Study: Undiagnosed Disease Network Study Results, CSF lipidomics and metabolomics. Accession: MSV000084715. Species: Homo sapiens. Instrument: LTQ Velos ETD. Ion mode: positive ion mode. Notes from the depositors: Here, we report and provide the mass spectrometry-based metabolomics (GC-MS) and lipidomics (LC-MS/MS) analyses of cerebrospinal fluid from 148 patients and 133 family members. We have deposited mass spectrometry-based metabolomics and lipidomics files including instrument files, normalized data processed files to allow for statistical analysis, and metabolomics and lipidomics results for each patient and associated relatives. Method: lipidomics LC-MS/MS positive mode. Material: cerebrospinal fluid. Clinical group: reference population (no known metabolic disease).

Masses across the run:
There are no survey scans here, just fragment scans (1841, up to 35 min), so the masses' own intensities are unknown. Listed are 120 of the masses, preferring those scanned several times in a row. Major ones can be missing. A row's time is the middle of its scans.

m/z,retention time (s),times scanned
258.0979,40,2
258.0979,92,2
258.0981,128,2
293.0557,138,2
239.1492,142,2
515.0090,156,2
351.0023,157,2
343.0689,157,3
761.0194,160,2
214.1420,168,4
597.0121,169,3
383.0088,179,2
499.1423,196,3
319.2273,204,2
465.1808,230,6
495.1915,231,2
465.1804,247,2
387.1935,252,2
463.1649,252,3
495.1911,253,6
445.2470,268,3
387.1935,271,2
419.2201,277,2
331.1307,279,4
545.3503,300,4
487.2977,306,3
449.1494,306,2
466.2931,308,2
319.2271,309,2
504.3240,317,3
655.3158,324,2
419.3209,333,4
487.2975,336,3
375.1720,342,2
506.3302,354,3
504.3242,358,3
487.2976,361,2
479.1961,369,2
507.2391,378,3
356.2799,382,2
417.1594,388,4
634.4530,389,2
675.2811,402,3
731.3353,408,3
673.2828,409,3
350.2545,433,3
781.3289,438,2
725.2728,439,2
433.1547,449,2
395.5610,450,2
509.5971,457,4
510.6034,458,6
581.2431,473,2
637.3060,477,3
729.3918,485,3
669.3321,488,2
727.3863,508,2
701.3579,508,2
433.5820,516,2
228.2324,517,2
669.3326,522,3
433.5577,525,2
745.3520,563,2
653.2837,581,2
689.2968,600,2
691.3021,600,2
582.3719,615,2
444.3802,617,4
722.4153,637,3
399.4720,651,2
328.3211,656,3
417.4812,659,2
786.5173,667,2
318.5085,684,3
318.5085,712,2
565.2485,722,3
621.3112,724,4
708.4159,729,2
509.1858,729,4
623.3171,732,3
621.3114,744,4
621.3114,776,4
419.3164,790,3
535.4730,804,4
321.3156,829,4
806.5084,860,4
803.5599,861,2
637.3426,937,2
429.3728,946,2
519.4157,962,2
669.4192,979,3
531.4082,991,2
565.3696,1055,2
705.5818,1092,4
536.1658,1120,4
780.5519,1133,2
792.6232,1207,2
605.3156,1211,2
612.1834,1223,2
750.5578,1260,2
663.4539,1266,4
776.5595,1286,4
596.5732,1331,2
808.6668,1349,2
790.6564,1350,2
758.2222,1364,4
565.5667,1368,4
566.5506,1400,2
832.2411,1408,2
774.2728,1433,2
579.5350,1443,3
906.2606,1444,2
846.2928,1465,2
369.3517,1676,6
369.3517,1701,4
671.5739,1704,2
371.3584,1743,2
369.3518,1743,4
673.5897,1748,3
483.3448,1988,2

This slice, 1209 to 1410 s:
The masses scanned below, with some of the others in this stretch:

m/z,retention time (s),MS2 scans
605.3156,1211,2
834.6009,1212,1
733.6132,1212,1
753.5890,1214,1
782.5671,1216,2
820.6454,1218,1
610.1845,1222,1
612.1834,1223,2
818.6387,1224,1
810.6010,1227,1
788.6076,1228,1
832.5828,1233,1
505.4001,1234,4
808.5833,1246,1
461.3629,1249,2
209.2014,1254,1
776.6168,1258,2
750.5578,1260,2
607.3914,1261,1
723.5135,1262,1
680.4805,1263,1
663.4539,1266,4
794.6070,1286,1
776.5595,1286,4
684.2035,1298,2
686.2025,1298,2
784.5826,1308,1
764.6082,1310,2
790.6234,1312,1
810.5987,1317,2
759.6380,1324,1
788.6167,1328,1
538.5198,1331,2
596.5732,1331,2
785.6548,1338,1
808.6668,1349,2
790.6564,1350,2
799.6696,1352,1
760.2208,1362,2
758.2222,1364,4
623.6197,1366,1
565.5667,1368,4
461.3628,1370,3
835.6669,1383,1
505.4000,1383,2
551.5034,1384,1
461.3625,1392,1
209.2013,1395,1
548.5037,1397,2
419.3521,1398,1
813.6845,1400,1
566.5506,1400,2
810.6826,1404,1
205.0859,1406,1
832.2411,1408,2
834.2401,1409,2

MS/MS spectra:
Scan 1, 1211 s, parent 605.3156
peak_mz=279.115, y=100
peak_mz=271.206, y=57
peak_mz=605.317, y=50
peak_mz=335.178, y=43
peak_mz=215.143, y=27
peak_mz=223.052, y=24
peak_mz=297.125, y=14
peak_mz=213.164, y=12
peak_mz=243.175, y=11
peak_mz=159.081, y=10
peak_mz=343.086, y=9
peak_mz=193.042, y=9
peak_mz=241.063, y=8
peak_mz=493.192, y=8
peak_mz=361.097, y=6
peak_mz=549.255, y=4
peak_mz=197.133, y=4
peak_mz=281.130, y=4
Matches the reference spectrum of Bis (2,4-di-tert-butylphenyl) pentaerythritol diphosphite. Formula C33H50O6P2, ion [M+H]+, structure CC(C)(C)c1ccc(OP2OCC3(CO2)COP(Oc2ccc(C(C)(C)C)cc2C(C)(C)C)OC3)c(C(C)(C)C)c1.
Assigned peaks:
- 159.081: C11H11O+
- 213.164: C16H21+
- 215.143: C15H19O+
- 243.175: C17H23O+
- 271.206: C19H27O+
- 605.317: C33H51O6P2+ (precursor)

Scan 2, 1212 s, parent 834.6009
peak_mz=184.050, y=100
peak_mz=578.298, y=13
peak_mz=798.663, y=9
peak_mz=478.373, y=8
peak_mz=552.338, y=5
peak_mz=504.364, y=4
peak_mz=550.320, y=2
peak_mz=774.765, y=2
Ion formula probably C48H85NO8P+. This scan alone may not settle the call.
Assigned peaks:
- 504.364: C30H51NO3P+

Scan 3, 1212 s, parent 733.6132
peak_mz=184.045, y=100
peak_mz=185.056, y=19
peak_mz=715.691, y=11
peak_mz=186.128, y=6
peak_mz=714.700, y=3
Ion formula probably C42H86O7P+. This scan alone may not settle the call.

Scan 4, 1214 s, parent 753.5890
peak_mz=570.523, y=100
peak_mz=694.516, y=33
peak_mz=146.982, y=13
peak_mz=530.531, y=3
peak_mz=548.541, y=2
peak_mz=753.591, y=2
Likely the lipid SM 36:1;O2 (C41H83N2O6P, [M+Na]+).
Assigned peaks:
- 146.982: C2H5NaO4P+
- 694.516: C38H74NNaO6P+ loss of C3H9N
- 753.591: C41H83N2NaO6P+ (precursor)

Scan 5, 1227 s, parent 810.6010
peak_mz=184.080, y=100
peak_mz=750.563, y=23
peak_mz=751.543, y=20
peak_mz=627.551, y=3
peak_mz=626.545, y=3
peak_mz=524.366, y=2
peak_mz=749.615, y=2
Ion formula probably C46H85NO8P+. This scan alone may not settle the call.

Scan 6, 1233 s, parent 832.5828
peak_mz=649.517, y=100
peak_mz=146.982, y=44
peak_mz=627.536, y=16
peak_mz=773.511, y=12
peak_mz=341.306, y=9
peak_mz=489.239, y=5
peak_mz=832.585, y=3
A weak lead: PC 38:4, C46H84NO8P, [M+Na]+.
Assigned peaks:
- 146.982: C2H5NaO4P+
- 341.306: C21H41O3+
- 489.239: C25H39NaO6P+
- 773.511: C43H75NaO8P+ loss of C3H9N
- 832.585: C46H84NNaO8P+ (precursor)

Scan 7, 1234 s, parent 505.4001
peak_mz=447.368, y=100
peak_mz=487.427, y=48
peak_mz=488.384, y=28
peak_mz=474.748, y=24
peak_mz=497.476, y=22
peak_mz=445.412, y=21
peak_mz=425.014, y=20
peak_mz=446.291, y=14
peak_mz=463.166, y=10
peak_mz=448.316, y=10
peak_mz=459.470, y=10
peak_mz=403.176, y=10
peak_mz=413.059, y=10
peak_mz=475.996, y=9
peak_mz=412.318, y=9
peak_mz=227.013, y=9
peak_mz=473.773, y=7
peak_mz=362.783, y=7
Ion formula probably C30H53N2O4+. This scan alone may not settle the call.

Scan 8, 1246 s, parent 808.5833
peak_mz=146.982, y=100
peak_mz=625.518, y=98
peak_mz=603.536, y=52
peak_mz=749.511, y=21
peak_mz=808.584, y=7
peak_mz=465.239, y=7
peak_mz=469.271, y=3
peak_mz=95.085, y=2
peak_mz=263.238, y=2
Ion formula probably C44H84NNaO8P+.
Assigned peaks:
- 146.982: C2H5NaO4P+
- 465.239: C23H39NaO6P+
- 749.511: C41H75NaO8P+ loss of C3H9N
- 808.584: C44H84NNaO8P+ (precursor)

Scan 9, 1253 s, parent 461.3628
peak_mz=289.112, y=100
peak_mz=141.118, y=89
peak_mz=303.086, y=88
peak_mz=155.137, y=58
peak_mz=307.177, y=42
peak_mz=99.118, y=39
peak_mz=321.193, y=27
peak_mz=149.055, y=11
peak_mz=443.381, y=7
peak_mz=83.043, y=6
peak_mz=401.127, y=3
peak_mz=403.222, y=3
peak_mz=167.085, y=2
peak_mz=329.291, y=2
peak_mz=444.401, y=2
The ion is C29H49O4+. This scan alone may not settle the call. Some main peaks are unassigned, so the spectrum may be mixed.

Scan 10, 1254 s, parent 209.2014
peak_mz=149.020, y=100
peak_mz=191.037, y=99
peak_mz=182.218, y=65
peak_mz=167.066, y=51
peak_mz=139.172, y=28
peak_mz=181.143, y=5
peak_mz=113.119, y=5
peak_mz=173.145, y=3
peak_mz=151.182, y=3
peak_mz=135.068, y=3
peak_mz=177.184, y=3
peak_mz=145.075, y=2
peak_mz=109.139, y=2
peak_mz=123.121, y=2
The ion is C13H25N2+. This scan alone may not settle the call. Some main peaks are unassigned, so the spectrum may be mixed.

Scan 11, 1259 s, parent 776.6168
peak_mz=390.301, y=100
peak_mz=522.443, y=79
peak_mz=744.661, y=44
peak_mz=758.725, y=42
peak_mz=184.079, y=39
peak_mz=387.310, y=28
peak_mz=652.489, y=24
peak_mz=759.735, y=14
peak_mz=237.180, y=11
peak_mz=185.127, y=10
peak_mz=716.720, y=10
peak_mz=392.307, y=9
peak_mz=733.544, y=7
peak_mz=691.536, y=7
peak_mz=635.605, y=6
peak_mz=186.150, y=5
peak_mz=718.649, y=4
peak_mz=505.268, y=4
Ion formula probably C43H87NO8P+.
Assigned peaks:
- 186.150: C10H20NO2+
- 387.310: C22H43O5+
- 390.301: C24H40NO3+
- 652.489: C34H71NO8P+ loss of C9H16

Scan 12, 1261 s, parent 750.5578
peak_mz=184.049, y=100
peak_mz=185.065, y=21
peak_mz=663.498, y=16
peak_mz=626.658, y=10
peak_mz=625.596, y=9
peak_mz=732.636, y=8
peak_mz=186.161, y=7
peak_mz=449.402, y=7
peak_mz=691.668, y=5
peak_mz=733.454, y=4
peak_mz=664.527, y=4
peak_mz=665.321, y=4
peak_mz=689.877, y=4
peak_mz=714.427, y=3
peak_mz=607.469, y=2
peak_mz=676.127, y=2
Candidate ion formulas, none certain: C40H82NO7P2+, score 0.14; C40H81NO9P+, score 0.08.

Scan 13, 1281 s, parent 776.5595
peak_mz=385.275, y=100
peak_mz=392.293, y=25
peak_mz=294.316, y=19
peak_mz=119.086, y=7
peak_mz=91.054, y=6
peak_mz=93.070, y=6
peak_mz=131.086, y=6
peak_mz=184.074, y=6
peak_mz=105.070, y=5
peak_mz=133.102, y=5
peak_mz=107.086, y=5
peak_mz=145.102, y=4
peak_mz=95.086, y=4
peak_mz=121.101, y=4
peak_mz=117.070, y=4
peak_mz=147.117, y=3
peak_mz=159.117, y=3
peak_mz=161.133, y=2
The ion is C45H79NO7P+.
Assigned peaks:
- 91.054: C7H7+
- 93.070: C7H9+
- 95.086: C7H11+
- 105.070: C8H9+
- 107.086: C8H11+
- 119.086: C9H11+
- 131.086: C10H11+
- 133.102: C10H13+
- 145.102: C11H13+
- 184.074: C5H15NO4P+
- 294.316: C20H40N+

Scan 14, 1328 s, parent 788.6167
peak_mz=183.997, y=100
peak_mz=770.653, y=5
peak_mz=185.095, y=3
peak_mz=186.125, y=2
Ion formula probably C44H87NO8P+. This scan alone may not settle the call. Some main peaks are unassigned, so the spectrum may be mixed.

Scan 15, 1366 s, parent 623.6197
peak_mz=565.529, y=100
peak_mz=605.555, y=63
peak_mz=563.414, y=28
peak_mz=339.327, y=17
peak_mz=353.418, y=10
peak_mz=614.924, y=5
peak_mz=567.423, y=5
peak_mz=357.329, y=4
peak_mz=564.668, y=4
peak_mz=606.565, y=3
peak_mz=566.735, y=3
Reads as inorganic or metal-containing ion. This scan alone may not settle the call.

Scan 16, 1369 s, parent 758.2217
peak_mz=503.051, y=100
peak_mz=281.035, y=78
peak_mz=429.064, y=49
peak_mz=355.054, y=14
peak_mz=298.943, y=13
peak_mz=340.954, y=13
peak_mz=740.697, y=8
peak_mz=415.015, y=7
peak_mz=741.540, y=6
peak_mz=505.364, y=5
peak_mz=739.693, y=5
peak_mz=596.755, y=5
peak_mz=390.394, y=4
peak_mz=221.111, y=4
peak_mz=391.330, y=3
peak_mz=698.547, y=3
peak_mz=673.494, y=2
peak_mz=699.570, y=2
Reads as siloxane background ion. This scan alone may not settle the call.

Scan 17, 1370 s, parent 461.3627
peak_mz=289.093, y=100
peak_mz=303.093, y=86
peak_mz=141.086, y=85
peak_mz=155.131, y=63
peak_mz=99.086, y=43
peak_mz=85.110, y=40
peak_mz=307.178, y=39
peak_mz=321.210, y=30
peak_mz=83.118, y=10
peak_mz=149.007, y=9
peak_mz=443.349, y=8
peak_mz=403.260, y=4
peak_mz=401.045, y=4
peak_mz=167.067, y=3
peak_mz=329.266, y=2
Ion formula probably C29H49O4+. This scan alone may not settle the call. Some main peaks are unassigned, so the spectrum may be mixed.

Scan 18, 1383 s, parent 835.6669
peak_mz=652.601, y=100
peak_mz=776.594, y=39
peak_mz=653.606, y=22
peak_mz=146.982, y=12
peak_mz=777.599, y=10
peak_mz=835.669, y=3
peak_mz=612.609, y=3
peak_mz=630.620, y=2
Lipid SM 42:2;O2 (C47H93N2O6P, [M+Na]+); chains and positions are not fixed.
Assigned peaks:
- 146.982: C2H5NaO4P+
- 776.594: C44H84NNaO6P+ loss of C3H9N
- 835.669: C47H93N2NaO6P+ (precursor)

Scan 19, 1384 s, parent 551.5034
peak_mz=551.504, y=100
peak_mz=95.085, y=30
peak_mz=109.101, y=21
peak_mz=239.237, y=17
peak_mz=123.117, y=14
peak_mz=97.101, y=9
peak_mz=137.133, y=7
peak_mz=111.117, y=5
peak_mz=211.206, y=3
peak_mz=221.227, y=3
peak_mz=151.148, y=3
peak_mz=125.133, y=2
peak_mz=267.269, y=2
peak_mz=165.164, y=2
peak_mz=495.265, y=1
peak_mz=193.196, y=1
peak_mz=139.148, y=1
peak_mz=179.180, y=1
The ion is C35H67O4+.
Assigned peaks:
- 95.085: C7H11+
- 97.101: C7H13+
- 109.101: C8H13+
- 111.117: C8H15+
- 123.117: C9H15+
- 125.133: C9H17+
- 137.133: C10H17+
- 151.148: C11H19+
- 165.164: C12H21+
- 211.206: C14H27O+
- 221.227: C16H29+
- 239.237: C16H31O+
- 267.269: C18H35O+
- 551.504: C35H67O4+ (precursor)

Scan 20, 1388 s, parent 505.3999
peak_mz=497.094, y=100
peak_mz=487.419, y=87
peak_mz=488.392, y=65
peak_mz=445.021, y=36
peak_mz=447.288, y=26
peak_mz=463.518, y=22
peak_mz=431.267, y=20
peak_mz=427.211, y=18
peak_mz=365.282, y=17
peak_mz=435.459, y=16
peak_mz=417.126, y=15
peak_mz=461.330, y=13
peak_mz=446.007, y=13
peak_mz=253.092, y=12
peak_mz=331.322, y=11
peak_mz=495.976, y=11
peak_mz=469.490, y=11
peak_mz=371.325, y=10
Ion formula probably C30H53N2O4+. This scan alone may not settle the call.

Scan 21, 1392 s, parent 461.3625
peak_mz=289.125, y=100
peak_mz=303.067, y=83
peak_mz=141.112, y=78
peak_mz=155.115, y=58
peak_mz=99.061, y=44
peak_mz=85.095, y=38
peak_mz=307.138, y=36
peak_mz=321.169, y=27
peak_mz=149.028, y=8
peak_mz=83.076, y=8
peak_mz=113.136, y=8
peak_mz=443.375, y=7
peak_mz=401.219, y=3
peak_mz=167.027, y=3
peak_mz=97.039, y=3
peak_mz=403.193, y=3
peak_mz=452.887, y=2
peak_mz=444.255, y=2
The ion is C29H49O4+. This scan alone may not settle the call. Some main peaks are unassigned, so the spectrum may be mixed.

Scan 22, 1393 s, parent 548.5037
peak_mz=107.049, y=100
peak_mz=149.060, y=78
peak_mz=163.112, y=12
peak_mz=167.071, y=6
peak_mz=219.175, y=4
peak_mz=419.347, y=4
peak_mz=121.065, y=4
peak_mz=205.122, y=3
[M+NH4]+ of C35H62O3; probably Irganox 1076, CCCCCCCCCCCCCCCCCCOC(=O)CCc1cc(C(C)(C)C)c(O)c(C(C)(C)C)c1 or a near isomer.
Assigned peaks:
- 107.049: C7H7O+
- 149.060: C9H9O2+
- 163.112: C11H15O+
- 167.071: C9H11O3+
- 219.175: C15H23O+

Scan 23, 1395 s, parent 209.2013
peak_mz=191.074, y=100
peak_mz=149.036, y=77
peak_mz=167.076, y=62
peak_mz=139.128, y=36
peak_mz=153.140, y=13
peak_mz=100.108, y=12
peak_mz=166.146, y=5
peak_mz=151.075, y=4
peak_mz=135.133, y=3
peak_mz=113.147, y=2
The ion is C13H25N2+. This scan alone may not settle the call. Some main peaks are unassigned, so the spectrum may be mixed.

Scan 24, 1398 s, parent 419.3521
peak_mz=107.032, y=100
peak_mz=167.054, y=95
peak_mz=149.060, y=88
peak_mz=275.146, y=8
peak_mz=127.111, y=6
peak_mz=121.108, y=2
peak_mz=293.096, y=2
Ion formula probably C27H47O3+. This scan alone may not settle the call. Some main peaks are unassigned, so the spectrum may be mixed.

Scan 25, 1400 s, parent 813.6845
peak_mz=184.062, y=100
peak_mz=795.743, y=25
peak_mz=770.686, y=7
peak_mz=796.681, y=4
Ion formula probably C47H94N2O6P+. This scan alone may not settle the call.

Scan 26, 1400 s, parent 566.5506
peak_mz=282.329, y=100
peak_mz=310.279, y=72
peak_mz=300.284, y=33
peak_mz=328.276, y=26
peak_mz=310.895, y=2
Ion formula probably C36H72NO3+.
Ranked candidates for C36H71NO3 [M+H]+:
- CCCCCCCCCCCCCCCCCC(=O)NCCCCCCCCCCCCCCCCCC(=O)O (0.14)
- none of these (0.86)

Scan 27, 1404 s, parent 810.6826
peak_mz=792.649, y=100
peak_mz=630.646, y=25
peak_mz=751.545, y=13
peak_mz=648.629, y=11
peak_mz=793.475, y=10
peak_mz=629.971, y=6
Likely the lipid HexCer 42:1;O3 (C48H93NO9, [M+H-H2O]+). This scan alone may not settle the call.
Assigned peaks:
- 648.629: C42H82NO3+ loss of C6H10O5

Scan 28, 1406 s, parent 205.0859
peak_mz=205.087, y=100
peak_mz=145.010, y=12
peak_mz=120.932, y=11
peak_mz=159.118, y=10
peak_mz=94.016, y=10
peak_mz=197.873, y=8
Ion formula probably C12H13O3+.

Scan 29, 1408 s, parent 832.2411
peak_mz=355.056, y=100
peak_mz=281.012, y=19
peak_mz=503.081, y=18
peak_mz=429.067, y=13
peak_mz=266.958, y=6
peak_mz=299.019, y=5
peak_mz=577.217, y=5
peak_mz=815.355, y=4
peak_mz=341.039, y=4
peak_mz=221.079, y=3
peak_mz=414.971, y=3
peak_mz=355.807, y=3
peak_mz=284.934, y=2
Reads as siloxane background ion. This scan alone may not settle the call.

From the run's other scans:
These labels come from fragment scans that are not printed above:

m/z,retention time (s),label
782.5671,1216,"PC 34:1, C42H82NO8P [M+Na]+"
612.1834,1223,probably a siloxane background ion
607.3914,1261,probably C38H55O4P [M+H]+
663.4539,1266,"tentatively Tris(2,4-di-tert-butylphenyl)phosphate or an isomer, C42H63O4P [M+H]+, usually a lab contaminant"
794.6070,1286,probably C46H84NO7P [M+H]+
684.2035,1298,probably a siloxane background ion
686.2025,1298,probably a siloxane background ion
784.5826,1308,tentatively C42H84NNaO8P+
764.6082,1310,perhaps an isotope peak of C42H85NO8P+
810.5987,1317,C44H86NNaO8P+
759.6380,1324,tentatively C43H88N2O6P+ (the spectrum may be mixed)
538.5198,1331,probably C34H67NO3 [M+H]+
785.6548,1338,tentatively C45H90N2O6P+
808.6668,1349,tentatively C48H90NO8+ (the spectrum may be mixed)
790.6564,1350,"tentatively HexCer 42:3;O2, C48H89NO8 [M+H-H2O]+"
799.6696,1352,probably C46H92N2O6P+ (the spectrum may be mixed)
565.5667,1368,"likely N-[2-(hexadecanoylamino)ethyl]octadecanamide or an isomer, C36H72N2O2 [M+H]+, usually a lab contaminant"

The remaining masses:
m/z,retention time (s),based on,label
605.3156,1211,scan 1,"putatively Bis (2,4-di-tert-butylphenyl) pentaerythritol diphosphite, C33H50O6P2 [M+H]+, usually a lab contaminant"
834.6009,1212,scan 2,tentatively C48H85NO8P+
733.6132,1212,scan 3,tentatively C42H86O7P+
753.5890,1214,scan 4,"likely SM 36:1;O2, C41H83N2O6P [M+Na]+"
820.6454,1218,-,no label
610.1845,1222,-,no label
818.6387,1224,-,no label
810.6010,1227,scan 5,tentatively C46H85NO8P+
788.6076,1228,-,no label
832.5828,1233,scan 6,"tentatively PC 38:4, C46H84NO8P [M+Na]+"
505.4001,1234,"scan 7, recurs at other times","tentatively C30H53N2O4+ (perhaps background, or a peak's tail)"
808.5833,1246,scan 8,tentatively C44H84NNaO8P+
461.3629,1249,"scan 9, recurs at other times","probably C29H49O4+ (the spectrum may be mixed) (perhaps background, or a peak's tail)"
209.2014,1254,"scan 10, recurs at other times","probably C13H25N2+ (the spectrum may be mixed) (perhaps background, or a peak's tail)"
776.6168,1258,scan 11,tentatively C43H87NO8P+
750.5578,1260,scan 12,no label
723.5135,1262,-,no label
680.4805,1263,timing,"probably [M+NH4]+ of the molecule that gives 663.4539 (tentatively Tris(2,4-di-tert-butylphenyl)phosphate or an isomer), usually a lab contaminant"
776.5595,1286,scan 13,C45H79NO7P+
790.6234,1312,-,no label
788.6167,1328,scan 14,tentatively C44H87NO8P+ (the spectrum may be mixed)
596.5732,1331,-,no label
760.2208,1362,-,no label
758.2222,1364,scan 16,probably a siloxane background ion
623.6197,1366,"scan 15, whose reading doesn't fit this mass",no label
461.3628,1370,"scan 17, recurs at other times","tentatively C29H49O4+ (the spectrum may be mixed) (perhaps background, or a peak's tail)"
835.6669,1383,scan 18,"SM 42:2;O2, C47H93N2O6P [M+Na]+"
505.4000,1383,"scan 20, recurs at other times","tentatively C30H53N2O4+ (perhaps background, or a peak's tail)"
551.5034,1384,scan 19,C35H67O4+
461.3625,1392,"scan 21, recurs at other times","probably C29H49O4+ (the spectrum may be mixed) (perhaps background, or a peak's tail)"
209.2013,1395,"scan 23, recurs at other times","probably C13H25N2+ (the spectrum may be mixed) (perhaps background, or a peak's tail)"
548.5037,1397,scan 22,"likely Irganox 1076 or an isomer, C35H62O3 [M+NH4]+, usually a lab contaminant"
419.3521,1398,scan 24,tentatively C27H47O3+ (the spectrum may be mixed)
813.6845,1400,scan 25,tentatively C47H94N2O6P+
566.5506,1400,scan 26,tentatively C36H72NO3+
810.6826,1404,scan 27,"likely HexCer 42:1;O3, C48H93NO9 [M+H-H2O]+"
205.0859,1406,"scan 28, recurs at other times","tentatively C12H13O3+ (perhaps background, or a peak's tail)"
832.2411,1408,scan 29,probably a siloxane background ion
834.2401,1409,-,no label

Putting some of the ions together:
- At 1266 s, 2 masses probably come from one molecule, tentatively Tris(2,4-di-tert-butylphenyl)phosphate or an isomer (C42H63O4P), usually a lab contaminant: 663.4539 [M+H]+ and 680.4805 [M+NH4]+.